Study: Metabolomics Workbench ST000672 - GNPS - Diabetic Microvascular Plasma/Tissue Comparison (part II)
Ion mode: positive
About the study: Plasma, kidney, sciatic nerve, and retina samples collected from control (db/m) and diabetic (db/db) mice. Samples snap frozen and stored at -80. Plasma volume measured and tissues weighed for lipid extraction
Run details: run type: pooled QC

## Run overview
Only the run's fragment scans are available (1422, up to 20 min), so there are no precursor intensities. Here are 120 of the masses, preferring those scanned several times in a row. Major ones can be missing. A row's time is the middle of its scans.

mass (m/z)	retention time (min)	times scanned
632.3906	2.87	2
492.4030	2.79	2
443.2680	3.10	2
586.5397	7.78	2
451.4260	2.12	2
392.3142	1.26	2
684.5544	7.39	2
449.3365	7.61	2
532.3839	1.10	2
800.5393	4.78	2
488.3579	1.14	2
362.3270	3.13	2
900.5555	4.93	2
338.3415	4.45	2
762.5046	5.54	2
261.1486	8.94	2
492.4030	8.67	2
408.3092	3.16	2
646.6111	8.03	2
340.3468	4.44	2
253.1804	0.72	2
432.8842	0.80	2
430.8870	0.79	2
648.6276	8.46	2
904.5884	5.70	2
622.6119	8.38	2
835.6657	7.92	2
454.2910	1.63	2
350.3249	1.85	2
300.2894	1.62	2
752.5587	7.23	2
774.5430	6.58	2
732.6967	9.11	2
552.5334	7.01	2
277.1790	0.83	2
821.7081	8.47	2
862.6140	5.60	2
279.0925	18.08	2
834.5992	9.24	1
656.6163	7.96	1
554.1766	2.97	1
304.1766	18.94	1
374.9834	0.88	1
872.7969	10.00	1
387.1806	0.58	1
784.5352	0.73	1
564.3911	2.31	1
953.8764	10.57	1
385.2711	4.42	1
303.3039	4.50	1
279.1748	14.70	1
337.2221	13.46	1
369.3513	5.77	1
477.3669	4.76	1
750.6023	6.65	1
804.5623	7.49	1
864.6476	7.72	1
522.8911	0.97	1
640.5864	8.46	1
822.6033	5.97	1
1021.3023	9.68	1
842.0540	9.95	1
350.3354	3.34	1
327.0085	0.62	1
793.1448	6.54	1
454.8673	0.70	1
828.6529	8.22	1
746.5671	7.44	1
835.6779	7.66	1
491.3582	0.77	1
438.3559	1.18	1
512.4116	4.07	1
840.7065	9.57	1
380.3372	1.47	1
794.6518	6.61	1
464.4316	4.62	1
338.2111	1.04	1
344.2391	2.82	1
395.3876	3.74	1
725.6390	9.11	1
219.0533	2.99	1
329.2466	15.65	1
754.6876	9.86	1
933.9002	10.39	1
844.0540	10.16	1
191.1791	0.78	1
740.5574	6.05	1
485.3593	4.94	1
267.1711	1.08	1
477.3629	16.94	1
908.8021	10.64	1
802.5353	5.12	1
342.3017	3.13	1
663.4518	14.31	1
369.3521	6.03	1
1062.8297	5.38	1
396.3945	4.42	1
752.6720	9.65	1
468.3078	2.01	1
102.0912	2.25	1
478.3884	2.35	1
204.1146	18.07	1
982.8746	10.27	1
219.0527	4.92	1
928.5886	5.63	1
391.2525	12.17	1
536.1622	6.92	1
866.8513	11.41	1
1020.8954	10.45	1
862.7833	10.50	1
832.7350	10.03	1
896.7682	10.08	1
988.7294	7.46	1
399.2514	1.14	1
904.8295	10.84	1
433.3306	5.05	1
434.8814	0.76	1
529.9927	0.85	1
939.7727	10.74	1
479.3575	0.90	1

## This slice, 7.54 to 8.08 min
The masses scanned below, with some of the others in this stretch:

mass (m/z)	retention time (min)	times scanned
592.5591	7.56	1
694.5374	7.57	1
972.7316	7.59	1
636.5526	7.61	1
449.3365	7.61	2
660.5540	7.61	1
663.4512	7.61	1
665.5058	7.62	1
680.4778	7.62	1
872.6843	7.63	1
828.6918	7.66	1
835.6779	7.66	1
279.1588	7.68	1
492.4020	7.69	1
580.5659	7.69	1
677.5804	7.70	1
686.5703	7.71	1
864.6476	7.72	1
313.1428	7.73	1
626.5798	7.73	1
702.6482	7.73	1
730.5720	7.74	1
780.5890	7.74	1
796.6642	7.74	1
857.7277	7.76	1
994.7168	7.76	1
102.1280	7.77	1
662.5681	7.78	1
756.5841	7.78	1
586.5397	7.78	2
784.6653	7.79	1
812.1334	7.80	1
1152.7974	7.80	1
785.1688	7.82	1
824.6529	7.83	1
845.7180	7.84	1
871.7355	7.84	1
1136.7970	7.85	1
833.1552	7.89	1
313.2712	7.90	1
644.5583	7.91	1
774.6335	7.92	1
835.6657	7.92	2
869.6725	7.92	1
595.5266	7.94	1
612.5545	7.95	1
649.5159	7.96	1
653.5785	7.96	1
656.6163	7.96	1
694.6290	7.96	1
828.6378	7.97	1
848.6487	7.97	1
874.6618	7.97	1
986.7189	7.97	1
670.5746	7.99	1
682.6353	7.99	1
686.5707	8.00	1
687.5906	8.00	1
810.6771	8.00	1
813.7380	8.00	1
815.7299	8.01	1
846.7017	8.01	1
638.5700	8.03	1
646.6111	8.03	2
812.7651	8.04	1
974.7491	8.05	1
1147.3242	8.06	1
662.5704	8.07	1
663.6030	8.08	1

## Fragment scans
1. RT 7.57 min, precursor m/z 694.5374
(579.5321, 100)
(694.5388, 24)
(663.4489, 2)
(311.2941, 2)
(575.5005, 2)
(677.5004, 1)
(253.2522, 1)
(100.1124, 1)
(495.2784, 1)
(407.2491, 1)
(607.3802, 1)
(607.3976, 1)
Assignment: Best ion formula, uncertain: C37H77NO8P+. This spectrum alone may not be enough to confirm it.

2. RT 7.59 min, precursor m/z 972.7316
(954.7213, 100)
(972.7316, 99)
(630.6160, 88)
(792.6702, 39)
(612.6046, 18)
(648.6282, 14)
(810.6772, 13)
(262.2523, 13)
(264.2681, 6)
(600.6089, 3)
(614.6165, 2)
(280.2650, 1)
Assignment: Tentatively the lipid Hex2Cer 42:2;O2 (C54H101NO13, [M+H]+).
Assigned peaks: 972.7316 C54H102NO13+ precursor | 954.7213 C54H100NO12+ | 810.6772 C48H92NO8+ | 792.6702 C48H90NO7+ | 648.6282 C42H82NO3+ | 630.6160 C42H80NO2+ | 264.2681 C18H34N+ | 262.2523 C18H32N+

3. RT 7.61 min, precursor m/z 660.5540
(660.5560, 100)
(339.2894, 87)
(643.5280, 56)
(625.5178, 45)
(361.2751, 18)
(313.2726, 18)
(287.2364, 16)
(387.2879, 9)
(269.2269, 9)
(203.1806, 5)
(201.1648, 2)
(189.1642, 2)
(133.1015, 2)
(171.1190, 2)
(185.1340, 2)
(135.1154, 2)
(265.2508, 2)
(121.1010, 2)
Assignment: [M+NH4]+ of DG 38:5, C41H70O5 (rule-based lipid annotation).
Assigned peaks: 660.5560 C41H74NO5+ precursor | 643.5280 C41H71O5+ | 625.5178 C41H69O4+ | 387.2879 C25H39O3+ | 361.2751 C23H37O3+ | 339.2894 C21H39O3+ | 313.2726 C19H37O3+ | 287.2364 C20H31O+ | 269.2269 C20H29+ | 203.1806 C15H23+

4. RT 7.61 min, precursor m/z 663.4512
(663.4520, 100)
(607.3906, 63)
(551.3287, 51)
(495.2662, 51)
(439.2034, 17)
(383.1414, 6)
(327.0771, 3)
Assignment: C42H63O4P, seen as [M+H]+. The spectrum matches Tris(2,4-di-tert-butylphenyl)phosphate, CC(C)(C)c1ccc(OP(=O)(Oc2ccc(C(C)(C)C)cc2C(C)(C)C)Oc2ccc(C(C)(C)C)cc2C(C)(C)C)c(C(C)(C)C)c1 (MSI level 2). Class: Organic phosphoric acids and derivatives.
Assigned peaks: 663.4520 C42H64O4P+ precursor | 607.3906 C38H56O4P+ | 551.3287 C34H48O4P+ | 495.2662 C30H40O4P+ | 439.2034 C26H32O4P+ | 383.1414 C22H24O4P+

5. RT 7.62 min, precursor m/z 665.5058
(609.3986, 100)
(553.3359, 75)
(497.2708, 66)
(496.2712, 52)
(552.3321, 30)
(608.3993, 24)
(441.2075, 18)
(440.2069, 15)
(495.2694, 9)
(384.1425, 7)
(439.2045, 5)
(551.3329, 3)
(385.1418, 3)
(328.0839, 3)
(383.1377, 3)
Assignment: Comes out with scan 3, and the two masses fit one molecule, C41H70O5, as [M+NH4]+ there and [M+Na]+ here. So this ion is probably C41H70NaO5+.

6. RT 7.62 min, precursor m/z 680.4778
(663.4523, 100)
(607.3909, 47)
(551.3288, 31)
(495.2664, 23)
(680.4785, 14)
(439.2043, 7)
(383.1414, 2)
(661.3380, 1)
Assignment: Elutes with scan 4, and together they fit one molecule, C42H63O4P, as [M+H]+ there and [M+NH4]+ here. [M+NH4]+ of C42H63O4P; probably Tris(2,4-di-tert-butylphenyl)phosphate, CC(C)(C)c1ccc(OP(=O)(Oc2ccc(C(C)(C)C)cc2C(C)(C)C)Oc2ccc(C(C)(C)C)cc2C(C)(C)C)c(C(C)(C)C)c1 or a near isomer. Likely class: Organic phosphoric acids and derivatives.
Chance of each structure for C42H63O4P [M+NH4]+: 36% Tris(2,4-di-tert-butylphenyl)phosphate, CC(C)(C)c1ccc(OP(=O)(Oc2ccc(C(C)(C)C)cc2C(C)(C)C)Oc2ccc(C(C)(C)C)cc2C(C)(C)C)c(C(C)(C)C)c1 | 4% tris(3,5-ditert-butylphenyl) phosphate, CC(C)(C)c1cc(OP(=O)(Oc2cc(C(C)(C)C)cc(C(C)(C)C)c2)Oc2cc(C(C)(C)C)cc(C(C)(C)C)c2)cc(C(C)(C)C)c1 | 60% none of these
Assigned peaks: 680.4785 C42H67NO4P+ precursor | 663.4523 C42H64O4P+ | 607.3909 C38H56O4P+ | 551.3288 C34H48O4P+ | 495.2664 C30H40O4P+ | 439.2043 C26H32O4P+

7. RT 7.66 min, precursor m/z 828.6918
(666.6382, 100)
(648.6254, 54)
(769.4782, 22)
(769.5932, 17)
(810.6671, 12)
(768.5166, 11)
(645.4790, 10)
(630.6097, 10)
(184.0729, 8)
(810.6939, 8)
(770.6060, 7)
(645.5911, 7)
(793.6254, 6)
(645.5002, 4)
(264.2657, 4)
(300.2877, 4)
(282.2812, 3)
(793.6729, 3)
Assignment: Lipid HexCer 42:1;O3 (C48H93NO9, [M+H]+); chains and positions are not fixed.
Assigned peaks: 666.6382 C42H84NO4+ | 648.6254 C42H82NO3+

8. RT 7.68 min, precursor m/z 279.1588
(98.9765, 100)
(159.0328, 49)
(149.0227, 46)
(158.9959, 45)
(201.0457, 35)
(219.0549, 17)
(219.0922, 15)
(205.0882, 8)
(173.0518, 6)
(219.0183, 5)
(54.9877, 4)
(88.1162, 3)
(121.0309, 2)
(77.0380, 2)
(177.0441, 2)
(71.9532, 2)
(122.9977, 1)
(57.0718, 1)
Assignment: Reads as calcium adduct ion (CaC10H27N2O4+).

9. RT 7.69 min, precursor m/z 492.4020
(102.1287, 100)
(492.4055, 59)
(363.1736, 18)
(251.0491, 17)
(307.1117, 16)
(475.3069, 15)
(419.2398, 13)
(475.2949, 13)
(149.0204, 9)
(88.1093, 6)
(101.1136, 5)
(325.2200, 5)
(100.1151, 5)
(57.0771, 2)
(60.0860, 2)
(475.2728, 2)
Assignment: Low-mass fragments fit 102.1287 C6H16N+. Ranked ion formulas (unconfirmed): C30H54NO4+, score 0.11.

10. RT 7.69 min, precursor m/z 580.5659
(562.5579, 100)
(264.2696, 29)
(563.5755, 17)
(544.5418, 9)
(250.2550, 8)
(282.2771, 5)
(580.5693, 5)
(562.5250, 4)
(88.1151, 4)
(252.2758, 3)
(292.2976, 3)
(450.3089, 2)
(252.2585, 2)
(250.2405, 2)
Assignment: Neutral losses: H2O to 562.5579. Ranked ion formulas (unconfirmed): C37H74NO3+, score 0.91. If right, neutral C37H73NO3, [M+H]+. If C37H74NO3+: assigned product ions: 562.5579 C37H72NO2+, 264.2696 C18H34N+.

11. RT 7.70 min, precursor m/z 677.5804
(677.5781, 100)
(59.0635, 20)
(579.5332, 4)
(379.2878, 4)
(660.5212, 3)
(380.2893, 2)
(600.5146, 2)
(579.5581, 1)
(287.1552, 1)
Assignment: Best ion formula, uncertain: C41H77N2O5+. Another ion of the same compound would help confirm this.

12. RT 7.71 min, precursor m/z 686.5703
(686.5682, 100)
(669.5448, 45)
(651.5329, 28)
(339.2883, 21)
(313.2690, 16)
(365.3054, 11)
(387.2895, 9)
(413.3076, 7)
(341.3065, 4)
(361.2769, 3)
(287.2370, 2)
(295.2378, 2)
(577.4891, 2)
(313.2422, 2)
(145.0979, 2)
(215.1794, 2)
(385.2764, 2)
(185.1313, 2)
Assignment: diacylglycerol; DG 40:6; C43H72O5; [M+NH4]+.
Assigned peaks: 686.5682 C43H76NO5+ precursor | 669.5448 C43H73O5+ | 651.5329 C43H71O4+ | 413.3076 C27H41O3+ | 387.2895 C25H39O3+ | 365.3054 C23H41O3+ | 341.3065 C21H41O3+ | 339.2883 C21H39O3+ | 287.2370 C20H31O+

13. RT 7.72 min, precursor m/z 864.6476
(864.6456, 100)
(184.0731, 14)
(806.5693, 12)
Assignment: Best ion formula, uncertain: C50H91NO8P+.
Assigned peaks: 864.6456 C50H91NO8P+ precursor | 806.5693 C46H81NO8P+ | 184.0731 C5H15NO4P+

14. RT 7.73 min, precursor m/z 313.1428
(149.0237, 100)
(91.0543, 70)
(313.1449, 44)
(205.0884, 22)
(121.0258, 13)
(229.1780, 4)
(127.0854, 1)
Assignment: [M+H]+ of C19H20O4; probably Benzyl butyl phthalate, CCCCOC(=O)c1ccccc1C(=O)OCc1ccccc1 or a near isomer. Likely class: Benzene and substituted derivatives.
Chance of each structure for C19H20O4 [M+H]+: 45% Benzyl butyl phthalate, CCCCOC(=O)c1ccccc1C(=O)OCc1ccccc1 | 55% none of these
Assigned peaks: 313.1449 C19H21O4+ precursor | 149.0237 C8H5O3+ | 91.0543 C7H7+

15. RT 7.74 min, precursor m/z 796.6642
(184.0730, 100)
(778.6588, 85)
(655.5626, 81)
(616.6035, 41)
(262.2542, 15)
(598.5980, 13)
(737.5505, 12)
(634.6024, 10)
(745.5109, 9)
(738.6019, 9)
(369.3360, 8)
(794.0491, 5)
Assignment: Neutral losses: H2O to 778.6588, C6H12O6 to 616.6035.

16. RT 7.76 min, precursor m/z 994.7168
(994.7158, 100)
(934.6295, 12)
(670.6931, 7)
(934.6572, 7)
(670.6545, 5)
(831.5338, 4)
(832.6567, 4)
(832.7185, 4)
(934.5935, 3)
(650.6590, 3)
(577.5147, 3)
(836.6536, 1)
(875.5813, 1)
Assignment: Best ion formula, uncertain: C54H101NNaO13+. Another ion of the same compound would help confirm this.
Assigned peaks: 994.7158 C54H101NNaO13+ precursor | 934.6572 C51H93NNaO12+ | 670.6545 C45H84NO2+ | 577.5147 C35H70NaO4+

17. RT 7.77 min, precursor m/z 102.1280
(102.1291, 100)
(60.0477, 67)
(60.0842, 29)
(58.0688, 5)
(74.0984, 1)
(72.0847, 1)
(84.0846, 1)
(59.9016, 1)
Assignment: Best ion formula, uncertain: C6H16N+. Possibly formed in the source.

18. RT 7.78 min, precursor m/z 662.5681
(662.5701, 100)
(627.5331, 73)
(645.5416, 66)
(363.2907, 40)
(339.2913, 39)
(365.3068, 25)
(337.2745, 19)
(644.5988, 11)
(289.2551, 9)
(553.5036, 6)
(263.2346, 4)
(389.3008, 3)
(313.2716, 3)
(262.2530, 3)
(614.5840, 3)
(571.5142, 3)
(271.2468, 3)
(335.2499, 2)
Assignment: Fragments are those of a diacylglycerol. Mass fits DG 38:4, C41H72O5, as [M+NH4]+.
Assigned peaks: 662.5701 C41H76NO5+ precursor | 645.5416 C41H73O5+ | 627.5331 C41H71O4+ | 365.3068 C23H41O3+ | 363.2907 C23H39O3+ | 339.2913 C21H39O3+ | 337.2745 C21H37O3+ | 262.2530 C18H32N+

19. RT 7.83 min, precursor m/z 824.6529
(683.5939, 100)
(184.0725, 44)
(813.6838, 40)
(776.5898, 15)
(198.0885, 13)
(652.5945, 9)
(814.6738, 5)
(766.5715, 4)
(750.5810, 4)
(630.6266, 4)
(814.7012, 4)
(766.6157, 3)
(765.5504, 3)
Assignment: Ion C48H91NO7P+, likely [M+H]+ of C48H90NO7P; structure open.
Assigned peaks: 766.5715 C44H81NO7P+ | 198.0885 C6H17NO4P+ | 184.0725 C5H15NO4P+

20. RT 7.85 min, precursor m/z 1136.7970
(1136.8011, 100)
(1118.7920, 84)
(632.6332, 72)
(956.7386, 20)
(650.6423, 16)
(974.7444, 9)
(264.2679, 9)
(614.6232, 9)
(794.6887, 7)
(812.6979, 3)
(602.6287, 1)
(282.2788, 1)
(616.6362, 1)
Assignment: Ion C60H114NO18+, likely [M+H]+ of C60H113NO18; structure open. Likely class: Sphingolipids.
Chance of each structure for C60H113NO18 [M+H]+: 23% CCCCCCCCCCCCCC=CC(O)C(COC1OC(COC2OC(CO)C(OC3OC(CO)C(O)C(O)C3O)C(O)C2O)C(O)C(O)C1O)NC(=O)CCCCCCCCCCCCCCCCCCCCCCC | 12% CCCCCCCCCCCCCC=CC(O)C(COC1OC(CO)C(O)C(OC2OC(CO)C(O)C(O)C2O)C1OC1OC(CO)C(O)C(O)C1O)NC(=O)CCCCCCCCCCCCCCCCCCCCCCC | 12% CCCCCCCCCCCCCC=CC(O)C(COC1OC(CO)C(OC2OC(CO)C(OC3OC(CO)C(O)C(O)C3O)C(O)C2O)C(O)C1O)NC(=O)CCCCCCCCCCCCCCCCCCCCCCC | 5% iGb3Cer d18:1/24:0, CCCCCCCCCCCCCC=CC(O)C(COC1OC(CO)C(OC2OC(CO)C(O)C(OC3OC(CO)C(O)C(O)C3O)C2O)C(O)C1O)NC(=O)CCCCCCCCCCCCCCCCCCCCCCC | 48% none of these
Assigned peaks: 1136.8011 C60H114NO18+ precursor | 1118.7920 C60H112NO17+ | 956.7386 C54H102NO12+ | 794.6887 C48H92NO7+ | 650.6423 C42H84NO3+ | 632.6332 C42H82NO2+ | 264.2679 C18H34N+

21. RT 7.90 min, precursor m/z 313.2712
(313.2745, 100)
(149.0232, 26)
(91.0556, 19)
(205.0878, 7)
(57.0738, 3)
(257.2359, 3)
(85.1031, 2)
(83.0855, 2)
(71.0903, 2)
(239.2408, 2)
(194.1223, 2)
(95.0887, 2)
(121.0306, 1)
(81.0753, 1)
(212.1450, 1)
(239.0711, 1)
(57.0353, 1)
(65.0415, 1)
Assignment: Ion formula C19H37O3+; adduct and structure open. Possibly formed in the source.

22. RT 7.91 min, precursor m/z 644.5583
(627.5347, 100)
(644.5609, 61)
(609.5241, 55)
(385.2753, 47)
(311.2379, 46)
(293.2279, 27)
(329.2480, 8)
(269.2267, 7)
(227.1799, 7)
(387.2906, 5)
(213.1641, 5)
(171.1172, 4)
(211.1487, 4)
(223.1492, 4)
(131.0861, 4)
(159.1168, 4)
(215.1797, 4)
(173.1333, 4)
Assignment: Best ion formula, uncertain: C41H74NO4+.
Assigned peaks: 644.5609 C41H74NO4+ precursor | 627.5347 C41H71O4+ | 609.5241 C41H69O3+ | 387.2906 C25H39O3+ | 329.2480 C22H33O2+ | 311.2379 C22H31O+ | 293.2279 C22H29+ | 269.2267 C20H29+ | 227.1799 C17H23+ | 213.1641 C16H21+ | 211.1487 C16H19+ | 171.1172 C13H15+

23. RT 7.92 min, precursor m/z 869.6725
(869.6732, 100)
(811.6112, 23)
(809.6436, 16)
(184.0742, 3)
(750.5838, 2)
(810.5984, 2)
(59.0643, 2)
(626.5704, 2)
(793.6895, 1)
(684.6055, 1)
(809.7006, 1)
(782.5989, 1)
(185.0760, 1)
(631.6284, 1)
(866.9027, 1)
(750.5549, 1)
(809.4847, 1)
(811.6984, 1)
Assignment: Ion C49H94N2O8P+, likely [M+NH4]+ of C49H90NO8P; structure open.
Assigned peaks: 869.6732 C49H94N2O8P+ precursor | 811.6112 C46H86NO8P+• | 810.5984 C46H85NO8P+ | 809.6436 C48H90O7P+ | 626.5704 C38H76NO5+ | 184.0742 C5H15NO4P+

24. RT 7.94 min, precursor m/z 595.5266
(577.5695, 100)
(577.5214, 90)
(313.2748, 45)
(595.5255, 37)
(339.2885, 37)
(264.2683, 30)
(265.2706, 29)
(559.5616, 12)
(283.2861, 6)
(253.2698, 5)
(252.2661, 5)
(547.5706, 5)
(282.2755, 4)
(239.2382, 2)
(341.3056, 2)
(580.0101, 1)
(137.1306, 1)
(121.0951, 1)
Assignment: Ion formula C37H71O5+; adduct and structure open. Likely class: Glycerolipids.
Assigned peaks: 595.5255 C37H71O5+ precursor | 577.5214 C37H69O4+ | 339.2885 C21H39O3+ | 313.2748 C19H37O3+

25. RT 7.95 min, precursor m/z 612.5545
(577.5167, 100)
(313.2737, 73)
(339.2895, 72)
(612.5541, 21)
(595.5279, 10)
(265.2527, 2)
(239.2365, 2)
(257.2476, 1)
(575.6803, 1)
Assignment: DG 16:0_18:1, C37H70O5, [M+NH4]+; diacylglycerol by its class-specific fragments.
Assigned peaks: 612.5541 C37H74NO5+ precursor | 595.5279 C37H71O5+ | 577.5167 C37H69O4+ | 339.2895 C21H39O3+ | 313.2737 C19H37O3+

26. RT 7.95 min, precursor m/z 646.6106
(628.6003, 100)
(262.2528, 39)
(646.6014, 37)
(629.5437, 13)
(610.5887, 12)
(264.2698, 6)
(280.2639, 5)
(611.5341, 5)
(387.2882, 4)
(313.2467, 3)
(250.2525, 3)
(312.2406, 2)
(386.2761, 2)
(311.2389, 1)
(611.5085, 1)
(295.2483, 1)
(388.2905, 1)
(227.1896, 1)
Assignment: Ion formula C42H80NO3+; adduct and structure open. Likely class: Sphingolipids.
Assigned peaks: 628.6003 C42H78NO2+ | 610.5887 C42H76NO+ | 280.2639 C18H34NO+ | 264.2698 C18H34N+ | 262.2528 C18H32N+

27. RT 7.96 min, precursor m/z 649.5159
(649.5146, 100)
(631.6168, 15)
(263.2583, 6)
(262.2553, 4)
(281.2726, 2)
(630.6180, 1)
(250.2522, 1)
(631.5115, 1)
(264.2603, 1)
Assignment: Ion formula C41H70NaO4+; adduct and structure open. Another ion of the same compound would help confirm this.

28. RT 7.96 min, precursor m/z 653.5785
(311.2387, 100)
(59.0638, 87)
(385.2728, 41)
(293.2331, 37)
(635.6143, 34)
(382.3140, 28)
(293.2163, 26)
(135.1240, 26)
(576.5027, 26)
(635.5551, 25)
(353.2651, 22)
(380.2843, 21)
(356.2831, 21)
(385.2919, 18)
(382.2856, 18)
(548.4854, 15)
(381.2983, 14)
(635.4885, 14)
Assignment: Best ion formula, uncertain: C39H77N2O5+. Another ion of the same compound would help confirm this.

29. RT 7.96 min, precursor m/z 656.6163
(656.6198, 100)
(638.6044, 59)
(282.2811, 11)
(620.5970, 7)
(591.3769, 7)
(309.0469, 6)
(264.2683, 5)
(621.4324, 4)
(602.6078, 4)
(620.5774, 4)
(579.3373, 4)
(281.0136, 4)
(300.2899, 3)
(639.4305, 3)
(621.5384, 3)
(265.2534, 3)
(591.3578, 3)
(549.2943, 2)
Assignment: Ion formula C40H82NO5+; adduct and structure open.

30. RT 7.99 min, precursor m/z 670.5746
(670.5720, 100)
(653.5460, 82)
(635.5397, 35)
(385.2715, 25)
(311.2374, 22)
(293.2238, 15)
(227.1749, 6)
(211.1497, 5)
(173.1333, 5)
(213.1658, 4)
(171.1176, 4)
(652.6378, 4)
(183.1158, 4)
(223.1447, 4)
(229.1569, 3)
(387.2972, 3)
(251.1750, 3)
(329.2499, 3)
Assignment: Neutral losses: H2O + NH3 to 635.5397. Low-mass fragments fit 173.1333 C13H17+. Ranked ion formulas (unconfirmed): C38H76N3O6+, score 0.17.

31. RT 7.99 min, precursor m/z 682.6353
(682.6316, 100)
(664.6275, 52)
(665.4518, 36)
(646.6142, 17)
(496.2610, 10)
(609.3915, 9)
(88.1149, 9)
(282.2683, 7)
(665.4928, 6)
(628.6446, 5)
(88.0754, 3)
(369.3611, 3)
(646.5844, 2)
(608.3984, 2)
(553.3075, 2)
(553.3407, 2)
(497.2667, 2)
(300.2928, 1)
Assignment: Tentatively the lipid Cer 42:1;O4 (C42H83NO5, [M+H]+).

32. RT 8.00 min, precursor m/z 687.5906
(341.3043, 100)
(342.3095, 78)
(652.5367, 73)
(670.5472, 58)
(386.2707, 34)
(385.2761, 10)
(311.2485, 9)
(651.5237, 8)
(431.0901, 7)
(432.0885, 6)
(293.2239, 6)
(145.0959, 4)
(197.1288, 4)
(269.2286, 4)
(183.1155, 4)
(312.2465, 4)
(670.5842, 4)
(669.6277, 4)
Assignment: Best ion formula, uncertain: C42H80NaO5+. Another ion of the same compound would help confirm this.

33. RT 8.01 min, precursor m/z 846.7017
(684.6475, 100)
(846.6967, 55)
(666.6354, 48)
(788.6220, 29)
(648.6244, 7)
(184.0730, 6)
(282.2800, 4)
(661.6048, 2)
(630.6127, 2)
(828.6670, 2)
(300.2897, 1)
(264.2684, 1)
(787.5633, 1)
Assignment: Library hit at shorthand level: HexCer 42:0;O4 | C48H95NO10 | [M+H]+. Class: hexosylceramide.
Assigned peaks: 846.6967 C48H96NO10+ precursor | 684.6475 C42H86NO5+ | 666.6354 C46H82O2+• | 300.2897 C18H38NO2+ | 282.2800 C18H36NO+ | 264.2684 C18H34N+

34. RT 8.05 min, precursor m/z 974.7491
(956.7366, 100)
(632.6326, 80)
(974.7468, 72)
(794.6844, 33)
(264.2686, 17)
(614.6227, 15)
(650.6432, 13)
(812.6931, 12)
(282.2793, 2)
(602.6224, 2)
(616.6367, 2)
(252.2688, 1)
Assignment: Ion C54H104NO13+, likely [M+H]+ of C54H103NO13; structure open. Likely class: Sphingolipids.
Assigned peaks: 974.7468 C54H104NO13+ precursor | 956.7366 C54H102NO12+ | 812.6931 C48H94NO8+ | 794.6844 C48H92NO7+ | 650.6432 C42H84NO3+ | 632.6326 C42H82NO2+ | 614.6227 C42H80NO+ | 264.2686 C18H34N+

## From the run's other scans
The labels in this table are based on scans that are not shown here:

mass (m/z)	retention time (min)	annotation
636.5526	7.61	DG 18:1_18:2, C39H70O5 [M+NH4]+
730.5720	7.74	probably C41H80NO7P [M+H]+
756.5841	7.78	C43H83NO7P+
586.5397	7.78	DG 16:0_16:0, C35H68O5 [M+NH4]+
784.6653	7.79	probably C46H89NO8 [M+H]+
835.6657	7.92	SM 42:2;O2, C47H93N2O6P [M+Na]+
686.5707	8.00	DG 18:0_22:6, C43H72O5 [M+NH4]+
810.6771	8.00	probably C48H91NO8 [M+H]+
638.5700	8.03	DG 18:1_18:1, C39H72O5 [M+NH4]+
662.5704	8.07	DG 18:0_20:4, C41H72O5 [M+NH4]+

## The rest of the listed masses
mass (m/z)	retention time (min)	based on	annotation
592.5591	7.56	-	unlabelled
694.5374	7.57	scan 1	tentatively C37H77NO8P+
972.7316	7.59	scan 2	tentatively Hex2Cer 42:2;O2, C54H101NO13 [M+H]+
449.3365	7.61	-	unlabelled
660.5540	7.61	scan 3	DG 38:5, C41H70O5 [M+NH4]+
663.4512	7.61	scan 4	putatively Tris(2,4-di-tert-butylphenyl)phosphate, C42H63O4P [M+H]+, usually a lab contaminant
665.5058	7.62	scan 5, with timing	probably [M+Na]+ of the molecule that gives 660.5540 (DG 38:5)
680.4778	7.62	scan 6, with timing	probably [M+NH4]+ of the molecule that gives 663.4512 (putatively Tris(2,4-di-tert-butylphenyl)phosphate), usually a lab contaminant
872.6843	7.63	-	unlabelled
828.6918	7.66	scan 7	HexCer 42:1;O3, C48H93NO9 [M+H]+
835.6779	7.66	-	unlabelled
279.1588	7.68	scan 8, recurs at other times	probably a calcium adduct ion (perhaps background, or a peak's tail)
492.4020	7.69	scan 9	unlabelled
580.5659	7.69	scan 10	unlabelled
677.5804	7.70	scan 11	tentatively C41H77N2O5+
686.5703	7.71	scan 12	DG 40:6, C43H72O5 [M+NH4]+
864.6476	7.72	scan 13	tentatively C50H91NO8P+
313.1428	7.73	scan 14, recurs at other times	likely Benzyl butyl phthalate or an isomer, C19H20O4 [M+H]+, usually a lab contaminant (perhaps background, or a peak's tail)
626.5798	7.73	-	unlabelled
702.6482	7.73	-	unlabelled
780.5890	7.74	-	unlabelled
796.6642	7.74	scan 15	unlabelled
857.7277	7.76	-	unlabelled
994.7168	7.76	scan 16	tentatively C54H101NNaO13+
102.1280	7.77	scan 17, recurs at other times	tentatively C6H16N+ (perhaps background, or a peak's tail)
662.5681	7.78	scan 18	DG 38:4, C41H72O5 [M+NH4]+
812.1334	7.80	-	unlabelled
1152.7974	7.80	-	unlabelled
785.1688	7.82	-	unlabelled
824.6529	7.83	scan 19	probably C48H90NO7P [M+H]+
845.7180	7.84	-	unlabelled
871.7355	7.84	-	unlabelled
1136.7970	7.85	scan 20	probably C60H113NO18 [M+H]+
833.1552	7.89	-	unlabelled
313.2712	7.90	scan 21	probably C19H37O3+
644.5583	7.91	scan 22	tentatively C41H74NO4+
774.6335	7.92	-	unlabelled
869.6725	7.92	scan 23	probably C49H90NO8P [M+NH4]+
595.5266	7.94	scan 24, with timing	probably [M+H]+ of the molecule that gives 612.5545 (DG 16:0_18:1)
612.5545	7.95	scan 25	DG 16:0_18:1, C37H70O5 [M+NH4]+
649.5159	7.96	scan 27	probably C41H70NaO4+
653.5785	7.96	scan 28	tentatively C39H77N2O5+
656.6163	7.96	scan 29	probably C40H82NO5+
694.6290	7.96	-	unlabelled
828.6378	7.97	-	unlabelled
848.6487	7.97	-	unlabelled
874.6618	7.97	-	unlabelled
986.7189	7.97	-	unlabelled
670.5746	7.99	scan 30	unlabelled
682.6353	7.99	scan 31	tentatively Cer 42:1;O4, C42H83NO5 [M+H]+
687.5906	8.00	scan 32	tentatively C42H80NaO5+
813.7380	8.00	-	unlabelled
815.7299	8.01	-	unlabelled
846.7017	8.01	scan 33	putatively HexCer 42:0;O4, C48H95NO10 [M+H]+
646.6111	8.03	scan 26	C42H80NO3+
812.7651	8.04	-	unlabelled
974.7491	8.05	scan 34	probably C54H103NO13 [M+H]+
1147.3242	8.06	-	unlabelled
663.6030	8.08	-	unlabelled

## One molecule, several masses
- At 7.61 min, 2 masses probably come from one molecule, DG 38:5 (C41H70O5): 660.5540 [M+NH4]+ and 665.5058 [M+Na]+.
- At 7.61 min, 2 masses probably come from one molecule, putatively Tris(2,4-di-tert-butylphenyl)phosphate (C42H63O4P), usually a lab contaminant: 663.4512 [M+H]+ and 680.4778 [M+NH4]+.
- At 7.95 min, 2 masses probably come from one molecule, DG 16:0_18:1 (C37H70O5): 612.5545 [M+NH4]+ and 595.5266 [M+H]+.